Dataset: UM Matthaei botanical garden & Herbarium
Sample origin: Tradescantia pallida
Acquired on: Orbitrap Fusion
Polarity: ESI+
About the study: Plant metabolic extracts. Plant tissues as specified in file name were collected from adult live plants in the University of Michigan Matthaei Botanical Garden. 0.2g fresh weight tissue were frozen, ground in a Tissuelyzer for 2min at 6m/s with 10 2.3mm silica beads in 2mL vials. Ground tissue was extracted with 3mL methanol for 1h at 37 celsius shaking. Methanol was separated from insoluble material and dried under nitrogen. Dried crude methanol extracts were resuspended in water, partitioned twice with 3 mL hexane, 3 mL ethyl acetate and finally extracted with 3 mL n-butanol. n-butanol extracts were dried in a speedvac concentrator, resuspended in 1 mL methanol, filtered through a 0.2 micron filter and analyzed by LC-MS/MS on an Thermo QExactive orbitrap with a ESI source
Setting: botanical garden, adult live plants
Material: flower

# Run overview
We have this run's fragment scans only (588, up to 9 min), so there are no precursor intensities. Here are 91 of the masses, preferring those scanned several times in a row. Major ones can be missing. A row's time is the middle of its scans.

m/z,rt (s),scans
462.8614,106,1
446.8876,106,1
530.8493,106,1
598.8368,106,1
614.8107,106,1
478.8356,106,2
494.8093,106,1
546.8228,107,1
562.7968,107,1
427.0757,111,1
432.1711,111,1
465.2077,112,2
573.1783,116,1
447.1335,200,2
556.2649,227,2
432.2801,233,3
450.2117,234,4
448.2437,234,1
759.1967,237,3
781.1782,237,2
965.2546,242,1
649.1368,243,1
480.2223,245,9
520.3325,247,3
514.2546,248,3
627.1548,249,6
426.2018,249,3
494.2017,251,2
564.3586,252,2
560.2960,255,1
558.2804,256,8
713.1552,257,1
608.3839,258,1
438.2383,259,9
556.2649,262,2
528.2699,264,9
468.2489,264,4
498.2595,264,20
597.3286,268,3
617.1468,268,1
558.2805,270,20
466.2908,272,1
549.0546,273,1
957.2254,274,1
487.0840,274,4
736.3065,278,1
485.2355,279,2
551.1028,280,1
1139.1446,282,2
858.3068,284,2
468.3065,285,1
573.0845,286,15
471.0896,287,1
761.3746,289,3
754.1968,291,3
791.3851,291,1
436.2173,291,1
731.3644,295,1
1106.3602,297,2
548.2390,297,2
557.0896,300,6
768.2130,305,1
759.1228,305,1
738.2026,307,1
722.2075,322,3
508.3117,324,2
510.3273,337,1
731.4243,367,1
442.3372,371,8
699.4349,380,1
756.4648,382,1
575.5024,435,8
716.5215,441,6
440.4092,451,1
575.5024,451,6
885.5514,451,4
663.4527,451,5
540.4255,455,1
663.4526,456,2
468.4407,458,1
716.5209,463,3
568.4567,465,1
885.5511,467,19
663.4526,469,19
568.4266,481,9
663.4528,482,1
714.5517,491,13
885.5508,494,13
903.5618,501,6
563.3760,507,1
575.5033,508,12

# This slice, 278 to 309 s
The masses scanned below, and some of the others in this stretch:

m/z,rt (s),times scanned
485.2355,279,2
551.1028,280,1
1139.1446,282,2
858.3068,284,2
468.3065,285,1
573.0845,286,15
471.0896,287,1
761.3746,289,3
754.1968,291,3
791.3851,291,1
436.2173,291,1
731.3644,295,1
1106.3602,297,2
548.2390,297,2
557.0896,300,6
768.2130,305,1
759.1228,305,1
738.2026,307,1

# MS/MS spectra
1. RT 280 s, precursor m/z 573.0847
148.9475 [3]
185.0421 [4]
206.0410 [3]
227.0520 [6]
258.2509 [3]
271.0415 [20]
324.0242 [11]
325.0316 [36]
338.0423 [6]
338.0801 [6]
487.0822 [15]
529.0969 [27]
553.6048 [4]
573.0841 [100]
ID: C24H22O15, [M+Na]+: Quercetin 3-O-malonylglucoside or an isomer (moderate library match). O=C(O)CC(=O)OCC1OC(Oc2c(-c3ccc(O)c(O)c3)oc3cc(O)cc(O)c3c2=O)C(O)C(O)C1O.
Fragment ions:
- 185.0421 = C6H10NaO5+
- 227.0520 = C8H12NaO6+
- 271.0415 = C9H12NaO8+
- 324.0242 = C15H9NaO7+•
- 325.0316 = C15H10NaO7+
- 529.0969 = C23H22NaO13+ loss of CO2
- 573.0841 = C24H22NaO15+ precursor

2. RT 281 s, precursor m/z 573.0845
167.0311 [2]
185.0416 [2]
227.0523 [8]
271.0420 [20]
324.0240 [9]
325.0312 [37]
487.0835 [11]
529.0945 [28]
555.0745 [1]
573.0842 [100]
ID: C24H22O15, [M+Na]+: Quercetin 3-O-malonylglucoside or an isomer (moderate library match). O=C(O)CC(=O)OCC1OC(Oc2c(-c3ccc(O)c(O)c3)oc3cc(O)cc(O)c3c2=O)C(O)C(O)C1O.
Fragment ions:
- 167.0311 = C6H8NaO4+
- 185.0416 = C6H10NaO5+
- 227.0523 = C8H12NaO6+
- 271.0420 = C9H12NaO8+
- 324.0240 = C15H9NaO7+•
- 325.0312 = C15H10NaO7+
- 487.0835 = C21H20NaO12+ loss of C3H2O3
- 529.0945 = C23H22NaO13+ loss of CO2
- 555.0745 = C24H20NaO14+ loss of H2O
- 573.0842 = C24H22NaO15+ precursor

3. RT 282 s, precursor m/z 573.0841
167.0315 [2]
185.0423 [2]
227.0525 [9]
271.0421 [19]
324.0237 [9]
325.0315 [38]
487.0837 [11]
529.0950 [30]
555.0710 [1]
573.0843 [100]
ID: [M+Na]+ of C24H22O15. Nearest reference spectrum Quercetin 3-O-malonylglucoside, O=C(O)CC(=O)OCC1OC(Oc2c(-c3ccc(O)c(O)c3)oc3cc(O)cc(O)c3c2=O)C(O)C(O)C1O; the fit is partial, so an isomer is as likely. Compound class: Phenylpropanoids and polyketides / Flavonoids.
Fragment ions:
- 167.0315 = C6H8NaO4+
- 185.0423 = C6H10NaO5+
- 227.0525 = C8H12NaO6+
- 271.0421 = C9H12NaO8+
- 324.0237 = C15H9NaO7+•
- 325.0315 = C15H10NaO7+
- 487.0837 = C21H20NaO12+ loss of C3H2O3
- 529.0950 = C23H22NaO13+ loss of CO2
- 573.0843 = C24H22NaO15+ precursor

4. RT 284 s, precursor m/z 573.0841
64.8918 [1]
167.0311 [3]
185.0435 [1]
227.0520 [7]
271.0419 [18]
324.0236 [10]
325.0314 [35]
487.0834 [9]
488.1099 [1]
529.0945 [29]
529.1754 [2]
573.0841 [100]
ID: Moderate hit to Quercetin 3-O-malonylglucoside, O=C(O)CC(=O)OCC1OC(Oc2c(-c3ccc(O)c(O)c3)oc3cc(O)cc(O)c3c2=O)C(O)C(O)C1O; C24H22O15 as [M+Na]+. The formula is firmer than the structure.
Fragment ions:
- 167.0311 = C6H8NaO4+
- 227.0520 = C8H12NaO6+
- 271.0419 = C9H12NaO8+
- 324.0236 = C15H9NaO7+•
- 325.0314 = C15H10NaO7+
- 487.0834 = C21H20NaO12+ loss of C3H2O3
- 529.0945 = C23H22NaO13+ loss of CO2
- 573.0841 = C24H22NaO15+ precursor

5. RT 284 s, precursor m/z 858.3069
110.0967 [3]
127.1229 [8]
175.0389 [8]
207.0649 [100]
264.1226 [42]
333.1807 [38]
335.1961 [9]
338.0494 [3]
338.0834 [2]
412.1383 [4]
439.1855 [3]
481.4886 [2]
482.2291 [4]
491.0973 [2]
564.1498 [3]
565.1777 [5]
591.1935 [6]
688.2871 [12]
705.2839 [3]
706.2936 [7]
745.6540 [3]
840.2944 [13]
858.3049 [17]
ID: Precursor loses H2O to 840.2944. Small ions: 127.1229 C7H15N2+. No formula scored well. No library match.

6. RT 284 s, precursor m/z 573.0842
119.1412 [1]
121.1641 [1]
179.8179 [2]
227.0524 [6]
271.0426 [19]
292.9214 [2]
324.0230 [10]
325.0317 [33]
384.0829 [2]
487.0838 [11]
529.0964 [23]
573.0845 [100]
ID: Level 3: C24H22O15 | [M+Na]+ | Quercetin 3-O-malonylglucoside or isomer | O=C(O)CC(=O)OCC1OC(Oc2c(-c3ccc(O)c(O)c3)oc3cc(O)cc(O)c3c2=O)C(O)C(O)C1O.
Fragment ions:
- 227.0524 = C8H12NaO6+
- 271.0426 = C9H12NaO8+
- 324.0230 = C15H9NaO7+•
- 325.0317 = C15H10NaO7+
- 487.0838 = C21H20NaO12+ loss of C3H2O3
- 529.0964 = C23H22NaO13+ loss of CO2
- 573.0845 = C24H22NaO15+ precursor

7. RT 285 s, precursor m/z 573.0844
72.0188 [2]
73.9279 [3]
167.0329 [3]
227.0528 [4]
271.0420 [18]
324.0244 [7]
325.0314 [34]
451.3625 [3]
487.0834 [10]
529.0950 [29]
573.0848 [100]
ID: Formula C24H22O15, ion [M+Na]+. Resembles Quercetin 3-O-malonylglucoside (O=C(O)CC(=O)OCC1OC(Oc2c(-c3ccc(O)c(O)c3)oc3cc(O)cc(O)c3c2=O)C(O)C(O)C1O) but not peak for peak; possibly an isomer.
Fragment ions:
- 227.0528 = C8H12NaO6+
- 271.0420 = C9H12NaO8+
- 324.0244 = C15H9NaO7+•
- 325.0314 = C15H10NaO7+
- 487.0834 = C21H20NaO12+ loss of C3H2O3
- 529.0950 = C23H22NaO13+ loss of CO2
- 573.0848 = C24H22NaO15+ precursor

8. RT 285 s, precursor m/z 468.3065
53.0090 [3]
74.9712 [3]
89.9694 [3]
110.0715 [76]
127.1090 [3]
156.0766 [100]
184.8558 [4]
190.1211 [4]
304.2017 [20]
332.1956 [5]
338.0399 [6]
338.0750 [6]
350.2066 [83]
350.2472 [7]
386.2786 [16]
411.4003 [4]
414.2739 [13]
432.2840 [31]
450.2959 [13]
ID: Ion C24H42N3O6+, likely [M+H]+ of C24H41N3O6; structure open. (p = 0.81).
Fragment ions:
- 110.0715 = C5H8N3+
- 156.0766 = C6H10N3O2+
- 304.2017 = C17H26N3O2+
- 350.2066 = C18H28N3O4+
- 414.2739 = C24H36N3O3+ loss of 3 H2O
- 432.2840 = C24H38N3O4+ loss of 2 H2O
- 450.2959 = C24H40N3O5+ loss of H2O

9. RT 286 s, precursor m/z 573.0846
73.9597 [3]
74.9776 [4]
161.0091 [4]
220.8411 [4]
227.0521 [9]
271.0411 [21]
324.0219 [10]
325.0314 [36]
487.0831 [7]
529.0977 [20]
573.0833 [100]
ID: [M+Na]+ of C24H22O15; a weak lead is Quercetin 3-O-malonylglucoside, O=C(O)CC(=O)OCC1OC(Oc2c(-c3ccc(O)c(O)c3)oc3cc(O)cc(O)c3c2=O)C(O)C(O)C1O or something close to it. (p = 0.55). Likely class: Flavonoids.
Fragment ions:
- 161.0091 = C5H5O6+
- 227.0521 = C8H12NaO6+
- 325.0314 = C15H10NaO7+
- 487.0831 = C21H20NaO12+ loss of C3H2O3
- 529.0977 = C23H22NaO13+ loss of CO2
- 573.0833 = C24H22NaO15+ precursor

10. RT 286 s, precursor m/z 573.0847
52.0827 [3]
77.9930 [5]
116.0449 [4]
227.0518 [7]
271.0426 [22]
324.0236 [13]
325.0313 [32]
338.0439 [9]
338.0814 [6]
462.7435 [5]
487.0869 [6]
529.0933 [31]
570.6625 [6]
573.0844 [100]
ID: [M+Na]+ of C24H22O15; a weak lead is Quercetin 3-O-malonylglucoside, O=C(O)CC(=O)OCC1OC(Oc2c(-c3ccc(O)c(O)c3)oc3cc(O)cc(O)c3c2=O)C(O)C(O)C1O or something close to it. (p = 0.54). Likely class: Flavonoids.
Fragment ions:
- 227.0518 = C8H12NaO6+
- 271.0426 = C9H12NaO8+
- 324.0236 = C15H9NaO7+•
- 325.0313 = C15H10NaO7+
- 338.0439 = C18H10O7+•
- 529.0933 = C23H22NaO13+ loss of CO2
- 573.0844 = C24H22NaO15+ precursor

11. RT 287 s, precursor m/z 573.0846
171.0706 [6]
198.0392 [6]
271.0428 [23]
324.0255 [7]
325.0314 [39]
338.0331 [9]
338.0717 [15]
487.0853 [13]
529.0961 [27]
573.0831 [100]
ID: [M+Na]+ of C24H22O15; a weak lead is Quercetin 3-O-malonylglucoside, O=C(O)CC(=O)OCC1OC(Oc2c(-c3ccc(O)c(O)c3)oc3cc(O)cc(O)c3c2=O)C(O)C(O)C1O or something close to it. (p = 0.53).
Fragment ions:
- 271.0428 = C9H12NaO8+
- 325.0314 = C15H10NaO7+
- 487.0853 = C21H20NaO12+ loss of C3H2O3
- 529.0961 = C23H22NaO13+ loss of CO2
- 573.0831 = C24H22NaO15+ precursor

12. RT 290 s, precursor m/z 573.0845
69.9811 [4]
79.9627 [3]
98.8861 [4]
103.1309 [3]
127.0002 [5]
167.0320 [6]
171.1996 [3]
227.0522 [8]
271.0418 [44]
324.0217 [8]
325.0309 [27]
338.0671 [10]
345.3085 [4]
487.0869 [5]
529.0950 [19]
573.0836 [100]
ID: [M+Na]+ of C24H22O15; a weak lead is Quercetin 3-O-malonylglucoside, O=C(O)CC(=O)OCC1OC(Oc2c(-c3ccc(O)c(O)c3)oc3cc(O)cc(O)c3c2=O)C(O)C(O)C1O or something close to it. (p = 0.54). Likely class: Flavonoids.
Fragment ions:
- 127.0002 = C3H4NaO4+
- 167.0320 = C6H8NaO4+
- 227.0522 = C8H12NaO6+
- 271.0418 = C9H12NaO8+
- 325.0309 = C15H10NaO7+
- 529.0950 = C23H22NaO13+ loss of CO2
- 573.0836 = C24H22NaO15+ precursor

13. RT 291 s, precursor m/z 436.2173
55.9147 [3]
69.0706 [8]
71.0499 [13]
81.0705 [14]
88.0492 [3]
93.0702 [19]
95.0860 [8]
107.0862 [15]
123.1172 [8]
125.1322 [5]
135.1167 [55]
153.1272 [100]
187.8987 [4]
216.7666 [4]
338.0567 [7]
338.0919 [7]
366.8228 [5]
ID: Ion C19H34NO10+, likely [M+NH4]+ of C19H30O10; structure open. (p = 0.96).
Fragment ions:
- 69.0706 = C5H9+
- 71.0499 = C4H7O+
- 81.0705 = C6H9+
- 93.0702 = C7H9+
- 95.0860 = C7H11+
- 107.0862 = C8H11+
- 123.1172 = C9H15+
- 125.1322 = C9H17+
- 135.1167 = C10H15+
- 153.1272 = C10H17O+

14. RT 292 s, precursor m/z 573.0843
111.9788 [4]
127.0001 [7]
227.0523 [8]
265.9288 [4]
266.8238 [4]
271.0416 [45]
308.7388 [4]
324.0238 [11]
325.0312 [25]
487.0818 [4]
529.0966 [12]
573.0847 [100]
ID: [M+Na]+ of C24H22O15; a weak lead is Quercetin 3-O-malonylglucoside, O=C(O)CC(=O)OCC1OC(Oc2c(-c3ccc(O)c(O)c3)oc3cc(O)cc(O)c3c2=O)C(O)C(O)C1O or something close to it. (p = 0.54). Likely class: Flavonoids.
Fragment ions:
- 127.0001 = C3H4NaO4+
- 227.0523 = C8H12NaO6+
- 271.0416 = C9H12NaO8+
- 324.0238 = C15H9NaO7+•
- 325.0312 = C15H10NaO7+
- 529.0966 = C23H22NaO13+ loss of CO2
- 573.0847 = C24H22NaO15+ precursor

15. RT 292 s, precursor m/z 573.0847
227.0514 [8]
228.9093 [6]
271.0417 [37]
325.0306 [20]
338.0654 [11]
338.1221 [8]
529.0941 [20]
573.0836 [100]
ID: [M+Na]+ of C24H22O15; a weak lead is Quercetin 3-O-malonylglucoside, O=C(O)CC(=O)OCC1OC(Oc2c(-c3ccc(O)c(O)c3)oc3cc(O)cc(O)c3c2=O)C(O)C(O)C1O or something close to it. (p = 0.53). Likely class: Flavonoids.
Fragment ions:
- 271.0417 = C9H12NaO8+
- 325.0306 = C15H10NaO7+
- 529.0941 = C23H22NaO13+ loss of CO2
- 573.0836 = C24H22NaO15+ precursor

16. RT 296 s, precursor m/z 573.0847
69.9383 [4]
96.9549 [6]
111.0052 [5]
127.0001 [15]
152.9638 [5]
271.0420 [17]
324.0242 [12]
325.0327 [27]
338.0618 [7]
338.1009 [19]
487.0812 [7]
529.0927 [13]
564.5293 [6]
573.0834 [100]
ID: [M+Na]+ of C24H22O15; probably Quercetin 3-O-malonylglucoside, O=C(O)CC(=O)OCC1OC(Oc2c(-c3ccc(O)c(O)c3)oc3cc(O)cc(O)c3c2=O)C(O)C(O)C1O or a near isomer. (p = 0.89). Likely class: Flavonoids.
Fragment ions:
- 111.0052 = C3H4NaO3+
- 127.0001 = C3H4NaO4+
- 271.0420 = C9H12NaO8+
- 324.0242 = C15H9NaO7+•
- 325.0327 = C15H10NaO7+
- 338.0618 = C13H15NaO9+•
- 338.1009 = C16H18O8+•
- 573.0834 = C24H22NaO15+ precursor
Structure candidates for C24H22O15 [M+Na]+, most likely first:
- Quercetin 3-O-malonylglucoside, O=C(O)CC(=O)OCC1OC(Oc2c(-c3ccc(O)c(O)c3)oc3cc(O)cc(O)c3c2=O)C(O)C(O)C1O 0.34
- O=C(O)CC(=O)OC1C(O)C(CO)OC(Oc2c(-c3ccc(O)c(O)c3)oc3cc(O)cc(O)c3c2=O)C1O 0.07
- other 0.59

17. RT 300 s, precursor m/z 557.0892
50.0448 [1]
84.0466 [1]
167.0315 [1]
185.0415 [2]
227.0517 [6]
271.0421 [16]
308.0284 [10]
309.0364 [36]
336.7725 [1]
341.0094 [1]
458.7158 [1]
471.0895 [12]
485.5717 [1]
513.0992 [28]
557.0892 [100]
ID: Level 3: related to the [M+Na]+ ion of Quercetin 3-O-malonylglucoside, O=C(O)CC(=O)OCC1OC(Oc2c(-c3ccc(O)c(O)c3)oc3cc(O)cc(O)c3c2=O)C(O)C(O)C1O, with -O (-15.9949 Da). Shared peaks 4, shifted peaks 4. Likely C24H22O14, observed as [M+Na]+. The link is tentative.
Fragment ions:
- 167.0315 = C6H8NaO4+
- 185.0415 = C6H10NaO5+
- 227.0517 = C8H12NaO6+
- 271.0421 = C9H12NaO8+
- 308.0284 = C15H9NaO6+•
- 309.0364 = C15H10NaO6+
- 471.0895 = C21H20NaO11+ loss of C3H2O3
- 513.0992 = C23H22NaO12+ loss of CO2
- 557.0892 = C24H22NaO14+ precursor

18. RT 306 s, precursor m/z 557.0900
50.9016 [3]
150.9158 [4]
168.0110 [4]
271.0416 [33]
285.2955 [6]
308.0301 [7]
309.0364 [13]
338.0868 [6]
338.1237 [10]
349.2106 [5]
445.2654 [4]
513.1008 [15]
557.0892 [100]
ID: Ion C24H22NaO14+, likely [M+Na]+ of C24H22O14; structure open. (p = 0.75).
Fragment ions:
- 271.0416 = C9H12NaO8+
- 308.0301 = C15H9NaO6+•
- 309.0364 = C15H10NaO6+
- 513.1008 = C23H22NaO12+ loss of CO2
- 557.0892 = C24H22NaO14+ precursor
Structure candidates for C24H22O14 [M+Na]+, most likely first:
- UNII-Y21Y84KXUM, O=C(O)CC(=O)OCC1OC(Oc2c(-c3ccc(O)cc3)oc3cc(O)cc(O)c3c2=O)C(O)C(O)C1O 0.10
- O=C1C=CC(O)(c2coc3cc(OC4OC(COC(=O)CC(=O)O)C(O)C(O)C4O)cc(O)c3c2=O)C=C1 0.05
- other 0.85

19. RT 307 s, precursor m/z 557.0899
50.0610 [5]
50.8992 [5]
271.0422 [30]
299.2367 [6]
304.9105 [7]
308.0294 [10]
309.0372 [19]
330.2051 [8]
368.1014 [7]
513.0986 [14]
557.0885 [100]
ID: Ion C24H22NaO14+, likely [M+Na]+ of C24H22O14; structure open. (p = 0.72).
Fragment ions:
- 271.0422 = C9H12NaO8+
- 308.0294 = C15H9NaO6+•
- 309.0372 = C15H10NaO6+
- 513.0986 = C23H22NaO12+ loss of CO2
- 557.0885 = C24H22NaO14+ precursor
Structure candidates for C24H22O14 [M+Na]+, most likely first:
- UNII-Y21Y84KXUM, O=C(O)CC(=O)OCC1OC(Oc2c(-c3ccc(O)cc3)oc3cc(O)cc(O)c3c2=O)C(O)C(O)C1O 0.13
- O=C1C=CC(O)(c2coc3cc(OC4OC(COC(=O)CC(=O)O)C(O)C(O)C4O)cc(O)c3c2=O)C=C1 0.09
- O=C(O)CC(=O)OCC1OC(Oc2c(-c3ccccc3)oc3cc(O)c(O)c(O)c3c2=O)C(O)C(O)C1O (in silico) 0.04
- other 0.74

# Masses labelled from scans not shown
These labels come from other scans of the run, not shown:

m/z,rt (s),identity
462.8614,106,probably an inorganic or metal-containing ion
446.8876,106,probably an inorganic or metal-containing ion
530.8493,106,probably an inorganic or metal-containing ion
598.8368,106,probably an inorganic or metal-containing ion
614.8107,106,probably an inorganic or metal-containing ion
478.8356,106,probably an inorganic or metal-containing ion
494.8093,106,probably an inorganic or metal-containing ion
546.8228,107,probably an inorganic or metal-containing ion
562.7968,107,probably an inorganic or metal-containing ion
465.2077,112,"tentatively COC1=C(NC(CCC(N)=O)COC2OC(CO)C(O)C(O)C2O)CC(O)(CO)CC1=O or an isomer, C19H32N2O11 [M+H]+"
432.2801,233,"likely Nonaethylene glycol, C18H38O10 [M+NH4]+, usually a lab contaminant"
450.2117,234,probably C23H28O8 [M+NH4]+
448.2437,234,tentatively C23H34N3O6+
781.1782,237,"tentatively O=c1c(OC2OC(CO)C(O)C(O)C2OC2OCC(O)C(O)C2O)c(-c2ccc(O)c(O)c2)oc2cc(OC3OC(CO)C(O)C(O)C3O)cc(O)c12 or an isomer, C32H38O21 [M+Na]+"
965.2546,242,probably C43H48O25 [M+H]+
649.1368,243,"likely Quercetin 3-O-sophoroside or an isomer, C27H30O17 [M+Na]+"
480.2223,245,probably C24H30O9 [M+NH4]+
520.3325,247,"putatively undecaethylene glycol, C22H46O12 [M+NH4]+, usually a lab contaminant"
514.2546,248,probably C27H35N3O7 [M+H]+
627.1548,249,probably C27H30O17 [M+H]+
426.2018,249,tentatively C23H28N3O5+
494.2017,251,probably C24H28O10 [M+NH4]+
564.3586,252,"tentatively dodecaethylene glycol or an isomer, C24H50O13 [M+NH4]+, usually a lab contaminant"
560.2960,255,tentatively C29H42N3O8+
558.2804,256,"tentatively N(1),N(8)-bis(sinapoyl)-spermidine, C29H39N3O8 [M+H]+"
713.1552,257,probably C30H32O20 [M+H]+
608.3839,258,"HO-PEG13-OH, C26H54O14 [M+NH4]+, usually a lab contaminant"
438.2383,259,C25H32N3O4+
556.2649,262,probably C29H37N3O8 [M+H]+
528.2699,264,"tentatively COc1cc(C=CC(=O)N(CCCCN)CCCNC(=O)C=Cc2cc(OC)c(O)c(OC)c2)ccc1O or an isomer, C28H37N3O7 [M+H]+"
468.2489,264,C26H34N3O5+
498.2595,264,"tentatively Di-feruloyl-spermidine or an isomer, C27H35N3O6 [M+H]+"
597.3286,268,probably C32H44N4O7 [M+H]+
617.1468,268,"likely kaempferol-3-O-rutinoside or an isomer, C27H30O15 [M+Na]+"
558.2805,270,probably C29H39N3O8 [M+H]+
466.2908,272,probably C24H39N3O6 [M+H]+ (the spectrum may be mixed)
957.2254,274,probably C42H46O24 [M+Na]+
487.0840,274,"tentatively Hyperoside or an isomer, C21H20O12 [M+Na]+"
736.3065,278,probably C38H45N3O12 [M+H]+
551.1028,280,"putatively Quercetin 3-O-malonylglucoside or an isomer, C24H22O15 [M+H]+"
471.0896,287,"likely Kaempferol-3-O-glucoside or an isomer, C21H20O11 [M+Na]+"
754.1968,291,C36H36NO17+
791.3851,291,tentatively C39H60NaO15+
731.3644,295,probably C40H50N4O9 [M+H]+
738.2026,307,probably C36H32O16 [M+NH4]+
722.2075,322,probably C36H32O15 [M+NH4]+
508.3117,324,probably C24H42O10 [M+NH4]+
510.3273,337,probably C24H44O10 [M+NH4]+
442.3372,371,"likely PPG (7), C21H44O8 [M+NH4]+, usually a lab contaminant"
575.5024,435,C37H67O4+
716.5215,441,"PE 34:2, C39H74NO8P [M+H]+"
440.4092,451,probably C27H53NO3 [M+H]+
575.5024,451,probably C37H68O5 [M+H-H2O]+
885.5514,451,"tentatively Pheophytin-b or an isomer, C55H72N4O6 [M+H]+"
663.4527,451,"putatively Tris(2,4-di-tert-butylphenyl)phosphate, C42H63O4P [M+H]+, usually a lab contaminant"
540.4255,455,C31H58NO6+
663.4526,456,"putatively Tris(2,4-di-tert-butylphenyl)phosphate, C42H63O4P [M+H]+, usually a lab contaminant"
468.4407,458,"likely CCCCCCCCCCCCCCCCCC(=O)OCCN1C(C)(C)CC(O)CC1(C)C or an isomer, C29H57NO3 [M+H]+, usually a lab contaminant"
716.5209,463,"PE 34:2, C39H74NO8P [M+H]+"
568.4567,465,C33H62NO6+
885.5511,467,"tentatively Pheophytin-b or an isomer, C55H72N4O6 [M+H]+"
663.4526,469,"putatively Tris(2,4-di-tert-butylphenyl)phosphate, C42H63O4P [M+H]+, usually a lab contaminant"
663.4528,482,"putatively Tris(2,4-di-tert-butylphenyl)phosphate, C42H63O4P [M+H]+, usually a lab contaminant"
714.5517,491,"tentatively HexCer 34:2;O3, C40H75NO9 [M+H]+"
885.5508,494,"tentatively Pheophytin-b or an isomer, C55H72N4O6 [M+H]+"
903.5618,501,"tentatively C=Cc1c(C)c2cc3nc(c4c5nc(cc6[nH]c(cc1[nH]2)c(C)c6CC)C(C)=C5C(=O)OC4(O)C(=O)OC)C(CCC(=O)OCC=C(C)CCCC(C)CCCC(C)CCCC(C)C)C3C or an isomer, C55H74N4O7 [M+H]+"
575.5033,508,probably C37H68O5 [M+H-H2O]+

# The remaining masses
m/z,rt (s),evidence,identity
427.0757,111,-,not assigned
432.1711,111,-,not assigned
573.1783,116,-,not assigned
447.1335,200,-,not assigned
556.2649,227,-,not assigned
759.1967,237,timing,probably [M+H]+ of the molecule that gives 781.1782 (C32H38O21)
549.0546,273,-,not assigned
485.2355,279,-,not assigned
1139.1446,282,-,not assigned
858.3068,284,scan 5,not assigned
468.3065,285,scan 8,probably C24H41N3O6 [M+H]+
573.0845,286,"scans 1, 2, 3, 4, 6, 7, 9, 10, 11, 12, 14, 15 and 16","likely Quercetin 3-O-malonylglucoside or an isomer, C24H22O15 [M+Na]+"
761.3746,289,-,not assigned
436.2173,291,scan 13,probably C19H30O10 [M+NH4]+
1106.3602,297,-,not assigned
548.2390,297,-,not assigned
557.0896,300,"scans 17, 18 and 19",probably C24H22O14 [M+Na]+
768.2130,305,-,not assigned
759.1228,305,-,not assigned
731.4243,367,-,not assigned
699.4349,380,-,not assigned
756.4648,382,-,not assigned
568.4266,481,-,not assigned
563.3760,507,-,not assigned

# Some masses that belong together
- At 237 s, 2 masses probably come from one molecule, tentatively O=c1c(OC2OC(CO)C(O)C(O)C2OC2OCC(O)C(O)C2O)c(-c2ccc(O)c(O)c2)oc2cc(OC3OC(CO)C(O)C(O)C3O)cc(O)c12 or an isomer (C32H38O21): 781.1782 [M+Na]+ and 759.1967 [M+H]+.